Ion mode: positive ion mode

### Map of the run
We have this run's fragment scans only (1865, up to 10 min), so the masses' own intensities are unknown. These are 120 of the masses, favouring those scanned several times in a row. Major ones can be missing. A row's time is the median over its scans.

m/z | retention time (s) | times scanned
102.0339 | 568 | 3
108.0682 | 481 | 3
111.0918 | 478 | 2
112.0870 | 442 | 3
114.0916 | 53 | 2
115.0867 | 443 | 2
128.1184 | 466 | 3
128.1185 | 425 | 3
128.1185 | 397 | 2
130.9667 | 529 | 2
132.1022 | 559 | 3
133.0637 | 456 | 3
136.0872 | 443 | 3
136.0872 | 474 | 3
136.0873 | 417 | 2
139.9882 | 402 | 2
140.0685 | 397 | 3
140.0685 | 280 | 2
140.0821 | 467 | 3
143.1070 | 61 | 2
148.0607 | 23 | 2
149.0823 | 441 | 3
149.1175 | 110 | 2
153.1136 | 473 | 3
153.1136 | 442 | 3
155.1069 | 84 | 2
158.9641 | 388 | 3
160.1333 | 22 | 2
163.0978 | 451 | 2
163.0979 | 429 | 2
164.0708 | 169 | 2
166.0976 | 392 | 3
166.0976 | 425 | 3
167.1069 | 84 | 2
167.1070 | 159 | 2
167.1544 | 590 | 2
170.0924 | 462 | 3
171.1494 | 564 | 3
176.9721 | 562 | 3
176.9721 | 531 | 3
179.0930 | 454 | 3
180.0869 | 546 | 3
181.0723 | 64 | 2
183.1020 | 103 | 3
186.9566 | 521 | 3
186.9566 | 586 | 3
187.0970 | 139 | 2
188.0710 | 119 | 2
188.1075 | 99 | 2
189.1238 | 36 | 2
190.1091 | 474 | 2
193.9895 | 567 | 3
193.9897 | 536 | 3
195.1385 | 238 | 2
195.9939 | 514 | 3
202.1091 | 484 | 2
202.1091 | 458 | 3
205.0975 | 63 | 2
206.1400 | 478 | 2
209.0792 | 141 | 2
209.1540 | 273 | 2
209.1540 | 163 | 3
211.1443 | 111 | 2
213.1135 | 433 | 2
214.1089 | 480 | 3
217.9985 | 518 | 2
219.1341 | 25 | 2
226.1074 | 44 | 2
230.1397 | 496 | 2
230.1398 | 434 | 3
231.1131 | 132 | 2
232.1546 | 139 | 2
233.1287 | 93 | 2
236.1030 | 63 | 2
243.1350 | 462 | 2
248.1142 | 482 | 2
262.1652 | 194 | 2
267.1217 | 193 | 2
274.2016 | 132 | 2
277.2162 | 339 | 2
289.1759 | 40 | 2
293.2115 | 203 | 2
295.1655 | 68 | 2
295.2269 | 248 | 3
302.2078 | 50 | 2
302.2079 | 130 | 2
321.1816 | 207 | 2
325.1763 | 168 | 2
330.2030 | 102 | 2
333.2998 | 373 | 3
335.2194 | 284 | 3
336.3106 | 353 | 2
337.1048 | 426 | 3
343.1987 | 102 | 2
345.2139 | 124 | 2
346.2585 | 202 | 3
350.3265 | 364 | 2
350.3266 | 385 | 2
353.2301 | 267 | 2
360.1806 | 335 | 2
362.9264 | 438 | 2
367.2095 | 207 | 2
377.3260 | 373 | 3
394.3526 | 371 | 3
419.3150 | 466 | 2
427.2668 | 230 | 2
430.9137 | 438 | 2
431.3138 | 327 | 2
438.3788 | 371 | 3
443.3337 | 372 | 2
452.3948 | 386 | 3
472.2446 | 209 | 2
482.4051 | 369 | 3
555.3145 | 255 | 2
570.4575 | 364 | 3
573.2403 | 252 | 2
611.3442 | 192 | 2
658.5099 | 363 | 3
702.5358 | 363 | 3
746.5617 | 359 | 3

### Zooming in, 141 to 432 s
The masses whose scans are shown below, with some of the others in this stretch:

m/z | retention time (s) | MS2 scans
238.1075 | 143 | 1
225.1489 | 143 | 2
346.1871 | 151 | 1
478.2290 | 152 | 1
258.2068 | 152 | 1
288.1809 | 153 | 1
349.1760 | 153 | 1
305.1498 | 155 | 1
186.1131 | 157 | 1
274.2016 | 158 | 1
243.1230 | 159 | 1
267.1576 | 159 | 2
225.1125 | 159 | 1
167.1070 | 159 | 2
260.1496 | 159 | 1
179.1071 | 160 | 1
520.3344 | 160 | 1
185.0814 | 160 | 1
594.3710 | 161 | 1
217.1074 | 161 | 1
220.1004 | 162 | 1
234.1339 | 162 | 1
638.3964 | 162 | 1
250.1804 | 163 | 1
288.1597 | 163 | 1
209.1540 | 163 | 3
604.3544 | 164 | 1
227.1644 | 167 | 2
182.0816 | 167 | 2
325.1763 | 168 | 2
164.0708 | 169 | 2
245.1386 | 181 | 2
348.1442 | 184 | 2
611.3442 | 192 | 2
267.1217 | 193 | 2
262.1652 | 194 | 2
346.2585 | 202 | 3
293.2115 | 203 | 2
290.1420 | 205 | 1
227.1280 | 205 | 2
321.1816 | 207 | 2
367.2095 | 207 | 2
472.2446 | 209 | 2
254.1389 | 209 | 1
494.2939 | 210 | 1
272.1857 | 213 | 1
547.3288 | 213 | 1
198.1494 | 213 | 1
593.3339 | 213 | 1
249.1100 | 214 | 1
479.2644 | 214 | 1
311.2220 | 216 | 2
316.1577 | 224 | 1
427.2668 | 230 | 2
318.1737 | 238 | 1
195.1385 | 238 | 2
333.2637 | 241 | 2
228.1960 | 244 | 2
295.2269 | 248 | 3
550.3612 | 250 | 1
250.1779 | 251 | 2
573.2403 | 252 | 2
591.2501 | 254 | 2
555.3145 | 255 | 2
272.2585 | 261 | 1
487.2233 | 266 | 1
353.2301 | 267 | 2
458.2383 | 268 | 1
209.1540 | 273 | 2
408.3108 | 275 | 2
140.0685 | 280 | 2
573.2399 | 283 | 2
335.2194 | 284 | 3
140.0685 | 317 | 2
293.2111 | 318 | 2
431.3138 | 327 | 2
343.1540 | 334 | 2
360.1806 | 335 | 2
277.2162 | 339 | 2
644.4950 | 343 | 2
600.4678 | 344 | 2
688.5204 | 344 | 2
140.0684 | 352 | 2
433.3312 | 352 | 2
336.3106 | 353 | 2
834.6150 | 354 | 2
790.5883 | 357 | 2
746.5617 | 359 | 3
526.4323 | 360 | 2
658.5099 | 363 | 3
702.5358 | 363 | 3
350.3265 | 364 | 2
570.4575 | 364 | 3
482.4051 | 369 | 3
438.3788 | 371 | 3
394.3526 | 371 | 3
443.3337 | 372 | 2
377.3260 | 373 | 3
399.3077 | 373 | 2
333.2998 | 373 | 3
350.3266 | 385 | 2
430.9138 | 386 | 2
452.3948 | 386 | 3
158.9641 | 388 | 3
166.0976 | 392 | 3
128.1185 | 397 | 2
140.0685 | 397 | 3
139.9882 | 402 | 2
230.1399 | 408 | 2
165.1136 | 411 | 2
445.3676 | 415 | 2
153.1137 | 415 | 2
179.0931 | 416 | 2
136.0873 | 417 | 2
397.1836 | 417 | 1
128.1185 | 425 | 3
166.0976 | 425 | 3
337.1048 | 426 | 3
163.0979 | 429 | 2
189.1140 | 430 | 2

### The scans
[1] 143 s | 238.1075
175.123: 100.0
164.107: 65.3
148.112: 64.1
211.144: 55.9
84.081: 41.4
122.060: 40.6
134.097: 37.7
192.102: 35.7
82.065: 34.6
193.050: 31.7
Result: Likely formula C12H15NO4 ([M+H]+, ion C12H16NO4+). (p = 0.70).
Peak formulas, by exact mass: 82.065 = C5H8N+ | 84.081 = C5H10N+ | 122.060 = C7H8NO+ | 134.097 = C9H12N+ | 148.112 = C10H14N+ (C2H2O4 lost) | 164.107 = C10H14NO+ (C2H2O3 lost) | 192.102 = C11H14NO2+ (CH2O2 lost) | 193.050 = C10H9O4+ (C2H7N lost)
Structure candidates for C12H15NO4 [M+H]+, most likely first: CC1OC(=O)Cn2c(C=O)ccc2C(O)C1C 0.08 | CC1OC(=O)C(n2c(C=O)ccc2CO)C1C 0.04 | not listed 0.88

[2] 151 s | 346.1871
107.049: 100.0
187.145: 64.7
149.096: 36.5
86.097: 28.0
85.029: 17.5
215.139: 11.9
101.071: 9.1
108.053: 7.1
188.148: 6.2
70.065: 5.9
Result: Composition C16H28NO7+; not identified further. (p = 1.00).
Peak formulas, by exact mass: 85.029 = C4H5O2+ | 107.049 = C7H7O+ | 149.096 = C10H13O+

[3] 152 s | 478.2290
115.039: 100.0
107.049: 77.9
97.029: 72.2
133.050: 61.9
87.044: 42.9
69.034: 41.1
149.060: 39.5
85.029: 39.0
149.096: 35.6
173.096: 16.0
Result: Composition C21H36NO11+; not identified further. (p = 1.00). Likely class: Fatty Acyls.
Peak formulas, by exact mass: 69.034 = C4H5O+ | 85.029 = C4H5O2+ | 87.044 = C4H7O2+ | 97.029 = C5H5O2+ | 107.049 = C7H7O+ | 115.039 = C5H7O3+ | 133.050 = C5H9O4+ | 149.060 = C9H9O2+ | 149.096 = C10H13O+ | 173.096 = C12H13O+

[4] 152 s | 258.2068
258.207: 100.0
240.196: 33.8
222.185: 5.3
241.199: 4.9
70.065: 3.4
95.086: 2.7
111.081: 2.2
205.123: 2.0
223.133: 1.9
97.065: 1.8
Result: Likely formula C14H27NO3 ([M+H]+, ion C14H28NO3+). (p = 0.89).
Peak formulas, by exact mass: 70.065 = C4H8N+ | 95.086 = C7H11+ | 97.065 = C6H9O+ | 111.081 = C7H11O+ | 222.185 = C14H24NO+ (2 H2O lost) | 240.196 = C14H26NO2+ (H2O lost) | 258.207 = precursor
Structure candidates for C14H27NO3 [M+H]+, most likely first: CC1NC(CCCCCCCC(=O)O)CCC1O 0.20 | not listed 0.80

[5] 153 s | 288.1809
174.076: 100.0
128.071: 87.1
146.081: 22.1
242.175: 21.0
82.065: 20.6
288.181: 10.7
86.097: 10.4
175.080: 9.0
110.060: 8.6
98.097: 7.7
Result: Likely formula C14H25NO5 ([M+H]+, ion C14H26NO5+). (p = 0.96). Likely class: Carboxylic acids and derivatives.
Peak formulas, by exact mass: 82.065 = C5H8N+ | 86.097 = C5H12N+ | 98.097 = C6H12N+ | 110.060 = C6H8NO+ | 128.071 = C6H10NO2+ | 146.081 = C6H12NO3+ | 174.076 = C7H12NO4+ | 242.175 = C13H24NO3+ (CH2O2 lost) | 288.181 = precursor

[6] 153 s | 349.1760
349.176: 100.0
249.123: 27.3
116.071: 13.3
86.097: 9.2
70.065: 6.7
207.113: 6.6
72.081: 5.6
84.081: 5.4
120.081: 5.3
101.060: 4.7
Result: Composition C18H25N2O5+; not identified further. (p = 0.93). Likely class: Carboxylic acids and derivatives.
Peak formulas, by exact mass: 70.065 = C4H8N+ | 72.081 = C4H10N+ | 84.081 = C5H10N+ | 86.097 = C5H12N+ | 101.060 = C5H9O2+ | 116.071 = C5H10NO2+ | 120.081 = C8H10N+ | 207.113 = C11H15N2O2+ | 249.123 = C13H17N2O3+ | 349.176 = precursor

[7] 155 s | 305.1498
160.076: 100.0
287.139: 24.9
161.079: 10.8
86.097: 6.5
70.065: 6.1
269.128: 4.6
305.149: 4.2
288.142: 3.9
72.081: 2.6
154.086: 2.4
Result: Likely formula C16H20N2O4 ([M+H]+, ion C16H21N2O4+). (p = 0.99). Likely class: Indoles and derivatives.
Peak formulas, by exact mass: 70.065 = C4H8N+ | 86.097 = C5H12N+ | 160.076 = C10H10NO+ | 269.128 = C16H17N2O2+ (2 H2O lost) | 287.139 = C16H19N2O3+ (H2O lost) | 305.149 = precursor
Structure candidates for C16H20N2O4 [M+H]+, most likely first: O=C(O)CCCCC(=O)NCCc1c[nH]c2ccc(O)cc12 (in silico) 0.20 | not listed 0.80

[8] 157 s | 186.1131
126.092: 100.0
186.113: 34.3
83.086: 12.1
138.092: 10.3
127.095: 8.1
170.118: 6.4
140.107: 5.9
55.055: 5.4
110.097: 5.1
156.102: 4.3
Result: Likely formula C9H15NO3 ([M+H]+, ion C9H16NO3+). (p = 0.91).
Peak formulas, by exact mass: 55.055 = C4H7+ | 83.086 = C6H11+ | 110.097 = C7H12N+ (C2H4O3 lost) | 126.092 = C7H12NO+ (C2H4O2 lost) | 138.092 = C8H12NO+ (CH4O2 lost) | 140.107 = C8H14NO+ (CH2O2 lost) | 156.102 = C8H14NO2+ (CH2O lost) | 186.113 = precursor

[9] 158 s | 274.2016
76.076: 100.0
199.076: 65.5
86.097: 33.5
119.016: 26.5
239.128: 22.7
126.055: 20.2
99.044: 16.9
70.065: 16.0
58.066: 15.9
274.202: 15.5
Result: Composition C14H28NO4+; not identified further. (p = 0.95).
Peak formulas, by exact mass: 58.066 = C3H8N+ | 70.065 = C4H8N+ | 76.076 = C3H10NO+ | 86.097 = C5H12N+ | 99.044 = C5H7O2+ | 126.055 = C6H8NO2+ | 274.202 = precursor
Structure candidates for C14H27NO4 [M+H]+, most likely first: O=C(O)CCCCCCCCCC(=O)NCCCO (in silico) 0.07 | CN(CCO)C(=O)CCCCCCCCCC(=O)O (in silico) 0.05 | not listed 0.88

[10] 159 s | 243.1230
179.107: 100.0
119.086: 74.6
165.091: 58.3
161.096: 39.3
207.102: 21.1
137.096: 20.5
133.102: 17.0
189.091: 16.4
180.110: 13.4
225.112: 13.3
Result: Composition C12H19O5+; not identified further. (p = 1.00).
Peak formulas, by exact mass: 119.086 = C9H11+ | 133.102 = C10H13+ | 137.096 = C9H13O+ | 161.096 = C11H13O+ | 165.091 = C10H13O2+ (C2H6O3 lost) | 179.107 = C11H15O2+ (CH2O2 + H2O lost) | 189.091 = C12H13O2+ (3 H2O lost) | 207.102 = C12H15O3+ (2 H2O lost) | 225.112 = C12H17O4+ (H2O lost)

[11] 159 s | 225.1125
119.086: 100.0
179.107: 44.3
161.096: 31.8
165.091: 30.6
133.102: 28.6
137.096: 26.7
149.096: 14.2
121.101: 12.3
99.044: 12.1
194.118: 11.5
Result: Composition C12H17O4+; not identified further. (p = 1.00).
Peak formulas, by exact mass: 99.044 = C5H7O2+ | 119.086 = C9H11+ | 121.101 = C9H13+ | 133.102 = C10H13+ (C2H4O4 lost) | 137.096 = C9H13O+ (C3H4O3 lost) | 149.096 = C10H13O+ (C2H4O3 lost) | 161.096 = C11H13O+ (CH2O2 + H2O lost) | 165.091 = C10H13O2+ (C2H4O2 lost) | 179.107 = C11H15O2+ (CH2O2 lost)

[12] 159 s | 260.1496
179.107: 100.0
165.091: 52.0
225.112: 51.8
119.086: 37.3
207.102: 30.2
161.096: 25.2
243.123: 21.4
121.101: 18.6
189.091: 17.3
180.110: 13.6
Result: Composition C12H22NO5+; not identified further. (p = 1.00).
Peak formulas, by exact mass: 119.086 = C9H11+ | 121.101 = C9H13+ | 161.096 = C11H13O+ | 165.091 = C10H13O2+ | 179.107 = C11H15O2+ | 189.091 = C12H13O2+ | 207.102 = C12H15O3+ (2 H2O + NH3 lost) | 225.112 = C12H17O4+ (H2O + NH3 lost) | 243.123 = C12H19O5+ (NH3 lost)

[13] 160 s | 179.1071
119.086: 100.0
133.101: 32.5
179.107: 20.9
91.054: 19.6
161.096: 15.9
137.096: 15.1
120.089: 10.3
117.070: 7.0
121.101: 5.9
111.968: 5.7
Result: Composition C11H15O2+; not identified further. (p = 1.00).
Peak formulas, by exact mass: 91.054 = C7H7+ (C4H8O2 lost) | 117.070 = C9H9+ (C2H6O2 lost) | 119.086 = C9H11+ (C2H4O2 lost) | 121.101 = C9H13+ (C2H2O2 lost) | 133.101 = C10H13+ (CH2O2 lost) | 137.096 = C9H13O+ (C2H2O lost) | 161.096 = C11H13O+ (H2O lost) | 179.107 = precursor

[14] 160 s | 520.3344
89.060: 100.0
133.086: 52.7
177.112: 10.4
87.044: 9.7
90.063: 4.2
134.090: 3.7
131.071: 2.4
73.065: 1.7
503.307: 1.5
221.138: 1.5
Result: Neutral formula C22H46O12 ([M+NH4]+); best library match undecaethylene glycol, SMILES OCCOCCOCCOCCOCCOCCOCCOCCOCCOCCOCCO. Compound class: Organic oxygen compounds > Organooxygen compounds.
Peak formulas, by exact mass: 73.065 = C4H9O+ | 87.044 = C4H7O2+ | 89.060 = C4H9O2+ from *CCOCCO | 131.071 = C6H11O3+ | 133.086 = C6H13O3+ from *CCOCCOCCO | 177.112 = C8H17O4+ from *CCOCCOCCOCCO | 221.138 = C10H21O5+ from *CCOCCOCCOCCOCCO | 503.307 = C22H47O12+ (NH3 lost)

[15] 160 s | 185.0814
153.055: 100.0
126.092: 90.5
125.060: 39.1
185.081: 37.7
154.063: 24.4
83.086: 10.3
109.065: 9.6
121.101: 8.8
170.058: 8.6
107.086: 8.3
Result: Likely formula C9H12O4 ([M+H]+, ion C9H13O4+). (p = 0.98).
Peak formulas, by exact mass: 83.086 = C6H11+ | 107.086 = C8H11+ (CH2O4 lost) | 109.065 = C7H9O+ (C2H4O3 lost) | 125.060 = C7H9O2+ (C2H4O2 lost) | 153.055 = C8H9O3+ (CH4O lost) | 154.063 = C8H10O3+• | 185.081 = precursor
Structure candidates for C9H12O4 [M+H]+, most likely first: 2,4,5-trimethoxyphenol, COc1cc(OC)c(OC)cc1O 0.20 | 3,4,5-Trimethoxyphenol, COc1cc(O)cc(OC)c1OC 0.08 | not listed 0.72

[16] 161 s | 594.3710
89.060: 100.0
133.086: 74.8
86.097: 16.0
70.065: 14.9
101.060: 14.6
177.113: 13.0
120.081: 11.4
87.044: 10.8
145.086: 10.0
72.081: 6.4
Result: Likely formula C25H52O14 ([M+NH4]+, ion C25H56NO14+). (p = 0.94). Likely class: Glycerolipids.
Peak formulas, by exact mass: 87.044 = C4H7O2+ | 89.060 = C4H9O2+ | 101.060 = C5H9O2+ | 133.086 = C6H13O3+ | 145.086 = C7H13O3+ | 177.113 = C8H17O4+
Structure candidates for C25H52O14 [M+NH4]+, most likely first: OCCOCCOCCOCCOCCOCCOCC(O)COCCOCCOCCOCCOCCO (in silico) 0.07 | OCCOCCOCCOCCOCCOCCOCCOCCOCCOCCOCCOCC(O)CO (in silico) 0.05 | COC(O)COCCOCCOCCOCCOCCOCCOCCOCCOCCOCCOCCO 0.04 | OCCOCCOCCOCCOCCOCCOCCOCC(O)COCCOCCOCCOCCO (in silico) 0.03 | not listed 0.81

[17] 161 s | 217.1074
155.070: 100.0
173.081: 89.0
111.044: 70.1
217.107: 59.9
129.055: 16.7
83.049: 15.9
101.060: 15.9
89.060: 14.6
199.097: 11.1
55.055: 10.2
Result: Composition C10H17O5+; not identified further. (p = 0.99).
Peak formulas, by exact mass: 55.055 = C4H7+ | 83.049 = C5H7O+ | 89.060 = C4H9O2+ | 101.060 = C5H9O2+ | 111.044 = C6H7O2+ | 129.055 = C6H9O3+ (C4H8O2 lost) | 155.070 = C8H11O3+ (C2H6O2 lost) | 173.081 = C8H13O4+ (C2H4O lost) | 199.097 = C10H15O4+ (H2O lost) | 217.107 = precursor

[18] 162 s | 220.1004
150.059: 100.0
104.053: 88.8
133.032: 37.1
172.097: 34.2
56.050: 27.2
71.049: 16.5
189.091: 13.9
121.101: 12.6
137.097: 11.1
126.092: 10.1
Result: Level 3: C9H17NO3S | [M+H]+ | Met-C4:0 or isomer | CCCC(=O)NC(CCSC)C(=O)O.
Peak formulas, by exact mass: 56.050 = C3H6N+ | 71.049 = C4H7O+ | 104.053 = C4H10NS+ | 126.092 = C7H12NO+ (C2H6O2S lost) | 133.032 = C5H9O2S+ (C4H9NO lost) | 150.059 = C5H12NO2S+ (C4H6O lost) | 172.097 = C8H14NO3+ (CH4S lost)

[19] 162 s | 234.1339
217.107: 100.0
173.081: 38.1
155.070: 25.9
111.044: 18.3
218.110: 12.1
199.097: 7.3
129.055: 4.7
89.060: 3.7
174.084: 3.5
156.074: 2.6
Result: Composition C10H20NO5+; not identified further. (p = 1.00).
Peak formulas, by exact mass: 111.044 = C6H7O2+ | 129.055 = C6H9O3+ | 155.070 = C8H11O3+ | 173.081 = C8H13O4+ (C2H7NO lost) | 199.097 = C10H15O4+ (H2O + NH3 lost) | 217.107 = C10H17O5+ (NH3 lost)

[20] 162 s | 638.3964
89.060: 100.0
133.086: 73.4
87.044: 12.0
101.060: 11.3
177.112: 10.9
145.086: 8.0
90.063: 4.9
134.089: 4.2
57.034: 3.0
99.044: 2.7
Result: Likely formula C27H56O15 ([M+NH4]+, ion C27H60NO15+). (p = 0.96). Likely class: Glycerolipids.
Peak formulas, by exact mass: 87.044 = C4H7O2+ | 89.060 = C4H9O2+ | 101.060 = C5H9O2+ | 133.086 = C6H13O3+ | 145.086 = C7H13O3+ | 177.112 = C8H17O4+
Structure candidates for C27H56O15 [M+NH4]+, most likely first: OCCOCCOCCOCCOCCOCCOCCOCCOCCOCCOCCOCOCCOCCO 0.11 | OCCOCCOCCOCCOCCOCCOCC(O)COCCOCCOCCOCCOCCOCCO (in silico) 0.10 | not listed 0.79

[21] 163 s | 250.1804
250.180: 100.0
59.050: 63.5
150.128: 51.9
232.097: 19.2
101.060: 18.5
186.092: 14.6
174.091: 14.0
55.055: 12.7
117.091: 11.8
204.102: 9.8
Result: Composition C15H24NO2+; not identified further. (p = 1.00).
Peak formulas, by exact mass: 55.055 = C4H7+ | 59.050 = C3H7O+ | 101.060 = C5H9O2+ | 117.091 = C6H13O2+ | 150.128 = C10H16N+ | 250.180 = precursor

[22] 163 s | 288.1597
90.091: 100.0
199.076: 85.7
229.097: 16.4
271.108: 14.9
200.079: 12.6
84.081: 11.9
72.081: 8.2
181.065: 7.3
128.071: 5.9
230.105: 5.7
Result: Likely formula C17H21NO3 ([M+H]+, ion C17H22NO3+). (p = 0.93). Likely class: Benzene and substituted derivatives.
Peak formulas, by exact mass: 72.081 = C4H10N+ | 84.081 = C5H10N+ | 90.091 = C4H12NO+ | 128.071 = C6H10NO2+ | 199.076 = C13H11O2+ (C4H11NO lost)

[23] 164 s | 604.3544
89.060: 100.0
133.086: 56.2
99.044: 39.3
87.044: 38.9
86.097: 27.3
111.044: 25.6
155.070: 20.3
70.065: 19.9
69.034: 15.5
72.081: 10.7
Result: Composition C26H54NO14+; not identified further. (p = 0.97).
Peak formulas, by exact mass: 69.034 = C4H5O+ | 87.044 = C4H7O2+ | 89.060 = C4H9O2+ | 99.044 = C5H7O2+ | 111.044 = C6H7O2+ | 133.086 = C6H13O3+ | 155.070 = C8H11O3+

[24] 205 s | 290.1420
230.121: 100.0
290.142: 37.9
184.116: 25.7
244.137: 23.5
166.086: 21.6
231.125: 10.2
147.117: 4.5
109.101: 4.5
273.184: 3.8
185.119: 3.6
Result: Best ion formula, uncertain: C13H24NO4S+. (p = 0.63).
Peak formulas, by exact mass: 109.101 = C8H13+ | 147.117 = C11H15+ | 166.086 = C9H12NO2+ | 184.116 = C10H18NS+ | 230.121 = C11H20NO2S+ (C2H4O2 lost) | 244.137 = C12H22NO2S+ (CH2O2 lost) | 290.142 = precursor

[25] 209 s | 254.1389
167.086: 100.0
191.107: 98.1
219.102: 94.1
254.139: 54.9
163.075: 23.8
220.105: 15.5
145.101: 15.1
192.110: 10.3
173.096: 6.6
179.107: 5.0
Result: Likely formula C13H16O4 ([M+NH4]+, ion C13H20NO4+). (p = 0.97).
Peak formulas, by exact mass: 145.101 = C11H13+ | 163.075 = C10H11O2+ (C3H9NO2 lost) | 173.096 = C12H13O+ | 179.107 = C11H15O2+ (C2H5NO2 lost) | 191.107 = C12H15O2+ (CH5NO2 lost) | 219.102 = C13H15O3+ (H2O + NH3 lost) | 254.139 = precursor
Structure candidates for C13H16O4 [M+NH4]+, most likely first: Ibuprofen carboxy acid, CC(Cc1ccc(C(C)C(=O)O)cc1)C(=O)O 0.48 | not listed 0.52

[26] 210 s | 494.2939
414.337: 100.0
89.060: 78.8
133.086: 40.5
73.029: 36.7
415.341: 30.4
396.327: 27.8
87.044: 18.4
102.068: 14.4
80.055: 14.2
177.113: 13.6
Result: Likely formula C27H43NO5S ([M+H]+, ion C27H44NO5S+). (p = 0.71).
Peak formulas, by exact mass: 73.029 = C3H5O2+ | 87.044 = C4H7O2+ | 396.327 = C27H42NO+ (H2O4S lost) | 414.337 = C27H44NO2+ (SO3 lost)

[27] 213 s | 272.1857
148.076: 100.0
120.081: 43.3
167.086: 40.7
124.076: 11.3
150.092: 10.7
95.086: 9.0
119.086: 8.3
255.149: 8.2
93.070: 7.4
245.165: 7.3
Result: Best ion formula, uncertain: C14H26NO4+. (p = 0.81).
Peak formulas, by exact mass: 93.070 = C7H9+ | 95.086 = C7H11+ | 119.086 = C9H11+

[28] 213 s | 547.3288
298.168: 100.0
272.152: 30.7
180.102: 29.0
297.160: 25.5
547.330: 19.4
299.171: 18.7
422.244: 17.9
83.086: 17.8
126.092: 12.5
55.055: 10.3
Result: Best ion formula, uncertain: C32H43N4O4+. A better scan would help confirm this. (p = 0.71).
Peak formulas, by exact mass: 55.055 = C4H7+ | 83.086 = C6H11+ | 126.092 = C7H12NO+ | 180.102 = C10H14NO2+ | 272.152 = C16H20N2O2+• | 297.160 = C18H21N2O2+ | 298.168 = C18H22N2O2+• | 422.244 = C25H32N3O3+ | 547.330 = precursor

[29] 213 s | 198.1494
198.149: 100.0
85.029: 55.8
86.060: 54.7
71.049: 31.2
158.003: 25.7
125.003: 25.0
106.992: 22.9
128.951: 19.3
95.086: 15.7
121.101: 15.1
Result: Best ion formula, uncertain: C11H20NO2+. (p = 0.81).
Peak formulas, by exact mass: 71.049 = C4H7O+ | 85.029 = C4H5O2+ | 86.060 = C4H8NO+ | 95.086 = C7H11+ | 121.101 = C9H13+ (C2H7NO2 lost) | 198.149 = precursor

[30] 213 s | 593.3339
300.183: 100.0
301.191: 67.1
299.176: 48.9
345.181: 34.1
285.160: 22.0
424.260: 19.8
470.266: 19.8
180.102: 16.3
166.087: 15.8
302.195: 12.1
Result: Best ion formula, uncertain: C33H45N4O6+. (p = 0.75). Likely class: Tetrapyrroles and derivatives.
Peak formulas, by exact mass: 166.087 = C9H12NO2+ | 180.102 = C10H14NO2+ | 285.160 = C17H21N2O2+ | 299.176 = C18H23N2O2+ | 300.183 = C18H24N2O2+• | 301.191 = C18H25N2O2+ | 345.181 = C19H25N2O4+ | 424.260 = C25H34N3O3+ | 470.266 = C26H36N3O5+
Structure candidates for C33H44N4O6 [M+H]+, most likely first: CCC1=C(C)C(CC2=NC(=Cc3[nH]c(CC4NC(=O)C(C)C4CC)c(C)c3CCC(=O)O)C(CCC(=O)O)=C2C)NC1=O (in silico) 0.18 | not listed 0.82

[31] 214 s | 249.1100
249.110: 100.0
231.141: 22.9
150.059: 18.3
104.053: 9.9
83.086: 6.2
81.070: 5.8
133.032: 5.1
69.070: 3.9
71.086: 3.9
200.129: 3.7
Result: Best ion formula, uncertain: C12H18NaO4+. A better scan would help confirm this.

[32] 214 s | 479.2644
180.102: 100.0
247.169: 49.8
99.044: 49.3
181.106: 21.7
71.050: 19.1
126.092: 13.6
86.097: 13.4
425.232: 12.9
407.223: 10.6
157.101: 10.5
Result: Losses from the precursor: 3 H2O to 425.232. Small ions: 157.101 C12H13+, 126.092 C7H12NO+, 99.044 C5H7O2+, 86.097 C5H12N+, 71.050 C4H7O+.

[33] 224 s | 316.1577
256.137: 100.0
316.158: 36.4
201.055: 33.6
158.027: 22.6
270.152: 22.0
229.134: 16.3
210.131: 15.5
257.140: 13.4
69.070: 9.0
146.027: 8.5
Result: Likely formula C15H25NO4S ([M+H]+, ion C15H26NO4S+). A better scan would help confirm this. (p = 0.72).
Peak formulas, by exact mass: 69.070 = C5H9+ | 146.027 = C5H8NO2S+ | 158.027 = C6H8NO2S+ | 210.131 = C12H20NS+ | 256.137 = C13H22NO2S+ (C2H4O2 lost) | 270.152 = C14H24NO2S+ (CH2O2 lost) | 316.158 = precursor

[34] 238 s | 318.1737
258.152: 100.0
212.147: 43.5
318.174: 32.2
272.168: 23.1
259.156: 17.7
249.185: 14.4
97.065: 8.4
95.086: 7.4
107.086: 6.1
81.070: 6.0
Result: Likely formula C15H27NO4S ([M+H]+, ion C15H28NO4S+). (p = 0.76). Likely class: Carboxylic acids and derivatives.
Peak formulas, by exact mass: 81.070 = C6H9+ | 95.086 = C7H11+ | 97.065 = C6H9O+ | 107.086 = C8H11+ | 212.147 = C12H22NS+ | 258.152 = C13H24NO2S+ (C2H4O2 lost) | 272.168 = C14H26NO2S+ (CH2O2 lost) | 318.174 = precursor

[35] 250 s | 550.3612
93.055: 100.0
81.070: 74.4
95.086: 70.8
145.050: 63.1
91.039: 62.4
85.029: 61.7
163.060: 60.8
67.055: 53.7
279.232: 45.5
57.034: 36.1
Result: Likely formula C27H48O10 ([M+NH4]+, ion C27H52NO10+). This ion alone may not settle the call. (p = 0.70).
Peak formulas, by exact mass: 57.034 = C3H5O+ | 67.055 = C5H7+ | 81.070 = C6H9+ | 85.029 = C4H5O2+ | 91.039 = C3H7O3+ | 93.055 = C3H9O3+ | 95.086 = C7H11+ | 145.050 = C6H9O4+ | 163.060 = C6H11O5+ | 279.232 = C18H31O2+

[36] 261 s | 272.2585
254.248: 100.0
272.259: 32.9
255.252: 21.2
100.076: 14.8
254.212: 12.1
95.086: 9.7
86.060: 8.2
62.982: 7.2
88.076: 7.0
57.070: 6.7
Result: Composition C16H34NO2+; not identified further. A better scan would help confirm this. (p = 0.98).
Peak formulas, by exact mass: 57.070 = C4H9+ | 95.086 = C7H11+ | 254.248 = C16H32NO+ (H2O lost) | 272.259 = precursor

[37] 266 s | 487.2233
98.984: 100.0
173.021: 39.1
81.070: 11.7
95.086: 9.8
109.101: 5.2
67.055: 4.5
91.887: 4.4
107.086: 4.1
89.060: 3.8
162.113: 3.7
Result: Small ions: 109.101 C8H13+, 95.086 C7H11+, 81.070 C6H9+.

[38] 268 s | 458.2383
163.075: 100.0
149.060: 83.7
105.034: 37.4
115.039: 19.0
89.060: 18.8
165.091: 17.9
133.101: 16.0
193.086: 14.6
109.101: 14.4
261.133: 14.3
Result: Likely formula C22H32O9 ([M+NH4]+, ion C22H36NO9+). (p = 0.72).
Peak formulas, by exact mass: 89.060 = C4H9O2+ | 105.034 = C7H5O+ | 109.101 = C8H13+ | 115.039 = C5H7O3+ | 133.101 = C10H13+ | 149.060 = C9H9O2+ | 163.075 = C10H11O2+ | 165.091 = C10H13O2+ | 193.086 = C11H13O3+ | 261.133 = C12H21O6+

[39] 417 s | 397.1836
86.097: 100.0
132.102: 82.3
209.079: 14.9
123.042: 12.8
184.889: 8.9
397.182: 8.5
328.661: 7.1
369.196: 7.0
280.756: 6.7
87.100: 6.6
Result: Small ions: 132.102 C6H14NO2+, 86.097 C5H12N+. Possible markers: 86.097 (leucine or isoleucine immonium).

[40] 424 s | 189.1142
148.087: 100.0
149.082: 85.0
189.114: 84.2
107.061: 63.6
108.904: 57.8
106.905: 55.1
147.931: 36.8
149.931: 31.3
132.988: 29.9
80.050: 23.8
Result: Best ion formula, uncertain: C10H13N4+. (p = 0.69).
Peak formulas, by exact mass: 80.050 = C5H6N+ | 107.061 = C6H7N2+ (C4H6N2 lost) | 148.087 = C8H10N3+ (C2H3N lost) | 149.082 = C7H9N4+ (C3H4 lost) | 189.114 = precursor

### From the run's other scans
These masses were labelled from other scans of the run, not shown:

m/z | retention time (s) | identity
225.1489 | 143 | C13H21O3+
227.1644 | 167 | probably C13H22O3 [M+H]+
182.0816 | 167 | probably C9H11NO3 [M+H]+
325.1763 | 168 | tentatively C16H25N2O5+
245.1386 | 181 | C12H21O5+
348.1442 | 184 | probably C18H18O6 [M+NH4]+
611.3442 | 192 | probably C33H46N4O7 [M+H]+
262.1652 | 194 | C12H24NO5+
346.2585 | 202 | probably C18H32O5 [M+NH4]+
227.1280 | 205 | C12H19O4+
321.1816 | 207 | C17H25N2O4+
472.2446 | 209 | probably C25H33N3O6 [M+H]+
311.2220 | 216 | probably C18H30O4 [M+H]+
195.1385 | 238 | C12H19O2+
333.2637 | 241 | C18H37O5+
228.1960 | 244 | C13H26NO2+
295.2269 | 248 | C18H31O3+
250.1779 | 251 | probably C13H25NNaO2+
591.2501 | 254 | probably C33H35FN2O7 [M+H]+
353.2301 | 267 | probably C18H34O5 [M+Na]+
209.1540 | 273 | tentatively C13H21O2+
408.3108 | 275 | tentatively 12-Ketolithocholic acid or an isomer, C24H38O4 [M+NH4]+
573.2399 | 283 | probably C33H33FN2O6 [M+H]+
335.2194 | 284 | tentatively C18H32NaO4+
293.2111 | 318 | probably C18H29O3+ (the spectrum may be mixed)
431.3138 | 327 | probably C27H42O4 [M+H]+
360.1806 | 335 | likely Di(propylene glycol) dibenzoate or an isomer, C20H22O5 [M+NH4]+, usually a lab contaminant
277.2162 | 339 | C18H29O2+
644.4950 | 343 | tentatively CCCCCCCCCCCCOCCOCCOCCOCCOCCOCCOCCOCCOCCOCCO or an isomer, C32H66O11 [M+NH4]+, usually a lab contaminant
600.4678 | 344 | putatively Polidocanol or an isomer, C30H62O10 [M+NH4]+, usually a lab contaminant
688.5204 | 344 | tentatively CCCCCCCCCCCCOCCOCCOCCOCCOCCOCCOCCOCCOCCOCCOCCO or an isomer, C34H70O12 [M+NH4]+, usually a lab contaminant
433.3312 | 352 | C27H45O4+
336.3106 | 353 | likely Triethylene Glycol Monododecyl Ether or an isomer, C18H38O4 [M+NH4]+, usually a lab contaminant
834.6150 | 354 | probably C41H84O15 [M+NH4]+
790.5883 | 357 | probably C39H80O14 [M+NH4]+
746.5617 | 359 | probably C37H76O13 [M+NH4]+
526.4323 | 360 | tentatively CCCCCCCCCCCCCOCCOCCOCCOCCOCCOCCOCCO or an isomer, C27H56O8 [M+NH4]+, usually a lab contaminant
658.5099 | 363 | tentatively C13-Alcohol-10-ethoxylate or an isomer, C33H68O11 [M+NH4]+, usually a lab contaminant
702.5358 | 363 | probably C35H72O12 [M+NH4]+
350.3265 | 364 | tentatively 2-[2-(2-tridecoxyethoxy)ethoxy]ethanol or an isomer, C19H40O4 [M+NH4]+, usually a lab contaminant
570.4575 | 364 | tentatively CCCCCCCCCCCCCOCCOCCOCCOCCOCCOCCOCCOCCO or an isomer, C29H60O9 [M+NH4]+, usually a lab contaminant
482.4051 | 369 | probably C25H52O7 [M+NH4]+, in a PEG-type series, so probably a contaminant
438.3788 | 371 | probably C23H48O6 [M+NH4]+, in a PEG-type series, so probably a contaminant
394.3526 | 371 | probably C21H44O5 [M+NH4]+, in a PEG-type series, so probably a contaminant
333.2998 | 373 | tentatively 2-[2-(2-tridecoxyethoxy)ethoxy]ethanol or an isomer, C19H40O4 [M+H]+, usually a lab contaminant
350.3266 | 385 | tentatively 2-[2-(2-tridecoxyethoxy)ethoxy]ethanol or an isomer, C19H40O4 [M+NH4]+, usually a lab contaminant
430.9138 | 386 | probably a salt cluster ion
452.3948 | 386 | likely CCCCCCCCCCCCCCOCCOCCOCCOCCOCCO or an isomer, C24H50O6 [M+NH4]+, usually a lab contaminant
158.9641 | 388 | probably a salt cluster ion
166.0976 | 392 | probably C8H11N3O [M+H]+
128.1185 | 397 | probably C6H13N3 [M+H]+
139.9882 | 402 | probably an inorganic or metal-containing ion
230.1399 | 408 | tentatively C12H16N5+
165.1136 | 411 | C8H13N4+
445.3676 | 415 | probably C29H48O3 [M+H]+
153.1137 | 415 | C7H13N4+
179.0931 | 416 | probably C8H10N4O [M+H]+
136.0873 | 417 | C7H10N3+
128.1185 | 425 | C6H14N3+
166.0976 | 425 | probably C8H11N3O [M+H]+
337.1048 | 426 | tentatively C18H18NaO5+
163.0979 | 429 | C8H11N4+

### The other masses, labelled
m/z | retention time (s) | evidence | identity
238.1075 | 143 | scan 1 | probably C12H15NO4 [M+H]+
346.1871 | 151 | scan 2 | C16H28NO7+
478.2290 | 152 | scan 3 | C21H36NO11+
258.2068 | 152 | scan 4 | probably C14H27NO3 [M+H]+
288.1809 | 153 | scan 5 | probably C14H25NO5 [M+H]+
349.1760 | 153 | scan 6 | C18H25N2O5+
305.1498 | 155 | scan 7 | probably C16H20N2O4 [M+H]+
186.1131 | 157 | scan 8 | probably C9H15NO3 [M+H]+
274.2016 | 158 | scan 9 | C14H28NO4+
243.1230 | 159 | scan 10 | C12H19O5+
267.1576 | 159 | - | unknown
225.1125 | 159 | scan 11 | C12H17O4+
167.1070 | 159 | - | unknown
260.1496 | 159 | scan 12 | C12H22NO5+
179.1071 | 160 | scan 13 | C11H15O2+
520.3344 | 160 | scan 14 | putatively undecaethylene glycol, C22H46O12 [M+NH4]+, usually a lab contaminant
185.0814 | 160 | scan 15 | probably C9H12O4 [M+H]+
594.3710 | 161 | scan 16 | probably C25H52O14 [M+NH4]+, in a PEG-type series, so probably a contaminant
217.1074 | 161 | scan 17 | C10H17O5+
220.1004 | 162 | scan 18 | tentatively Met-C4:0 or an isomer, C9H17NO3S [M+H]+
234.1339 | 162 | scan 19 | C10H20NO5+
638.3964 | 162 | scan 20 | probably C27H56O15 [M+NH4]+, in a PEG-type series, so probably a contaminant
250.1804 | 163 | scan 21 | C15H24NO2+
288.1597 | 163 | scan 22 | probably C17H21NO3 [M+H]+
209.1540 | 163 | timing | probably [M+H-H2O]+ of the molecule that gives 227.1644 (C13H22O3)
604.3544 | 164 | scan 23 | C26H54NO14+
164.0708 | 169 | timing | probably [M+H-H2O]+ of the molecule that gives 182.0816 (C9H11NO3)
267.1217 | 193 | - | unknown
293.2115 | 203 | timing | probably [M+H-2H2O]+ of the molecule that gives 346.2585 (C18H32O5)
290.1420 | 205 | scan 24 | tentatively C13H24NO4S+
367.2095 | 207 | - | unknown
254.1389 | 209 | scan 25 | probably C13H16O4 [M+NH4]+
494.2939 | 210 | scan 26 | probably C27H43NO5S [M+H]+
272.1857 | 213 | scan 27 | tentatively C14H26NO4+
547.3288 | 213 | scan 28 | tentatively C32H43N4O4+
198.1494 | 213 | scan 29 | tentatively C11H20NO2+
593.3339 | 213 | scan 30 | tentatively C33H45N4O6+
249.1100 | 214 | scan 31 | tentatively C12H18NaO4+
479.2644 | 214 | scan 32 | unknown
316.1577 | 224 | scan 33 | probably C15H25NO4S [M+H]+
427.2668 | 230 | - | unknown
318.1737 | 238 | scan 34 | probably C15H27NO4S [M+H]+
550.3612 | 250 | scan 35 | probably C27H48O10 [M+NH4]+
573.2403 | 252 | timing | probably [M+H-H2O]+ of the molecule that gives 591.2501 (C33H35FN2O7)
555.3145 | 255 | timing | probably [M+Na]+ of the molecule that gives 550.3612 (C27H48O10)
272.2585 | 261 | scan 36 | probably C16H34NO2+
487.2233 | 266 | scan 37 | unknown
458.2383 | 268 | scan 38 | probably C22H32O9 [M+NH4]+
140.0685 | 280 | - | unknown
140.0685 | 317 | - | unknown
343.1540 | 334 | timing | probably [M+H]+ of the molecule that gives 360.1806 (likely Di(propylene glycol) dibenzoate or an isomer), usually a lab contaminant
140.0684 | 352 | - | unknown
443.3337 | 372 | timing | probably [M+Na]+ of the molecule that gives 438.3788 (C23H48O6), in a PEG-type series, so probably a contaminant
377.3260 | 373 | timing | probably [M+H]+ of the molecule that gives 394.3526 (C21H44O5), in a PEG-type series, so probably a contaminant
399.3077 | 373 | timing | probably [M+Na]+ of the molecule that gives 394.3526 (C21H44O5), in a PEG-type series, so probably a contaminant
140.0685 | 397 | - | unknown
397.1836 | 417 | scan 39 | unknown
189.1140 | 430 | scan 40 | tentatively C10H13N4+

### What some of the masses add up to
- At 167 s, 2 masses probably come from one molecule, C13H22O3: 227.1644 [M+H]+ and 209.1540 [M+H-H2O]+.
- At 167 s, 2 masses probably come from one molecule, C9H11NO3: 182.0816 [M+H]+ and 164.0708 [M+H-H2O]+.
- At 202 s, 2 masses probably come from one molecule, C18H32O5: 346.2585 [M+NH4]+ and 293.2115 [M+H-2H2O]+.
- At 250 s, 2 masses probably come from one molecule, C27H48O10: 550.3612 [M+NH4]+ and 555.3145 [M+Na]+.
- At 254 s, 2 masses probably come from one molecule, C33H35FN2O7: 591.2501 [M+H]+ and 573.2403 [M+H-H2O]+.
- At 335 s, 2 masses probably come from one molecule, likely Di(propylene glycol) dibenzoate or an isomer (C20H22O5), usually a lab contaminant: 360.1806 [M+NH4]+ and 343.1540 [M+H]+.
- At 371 s, 2 masses probably come from one molecule, C23H48O6, in a PEG-type series, so probably a contaminant: 438.3788 [M+NH4]+ and 443.3337 [M+Na]+.
- At 371 s, 3 masses probably come from one molecule, C21H44O5, in a PEG-type series, so probably a contaminant: 394.3526 [M+NH4]+, 377.3260 [M+H]+ and 399.3077 [M+Na]+.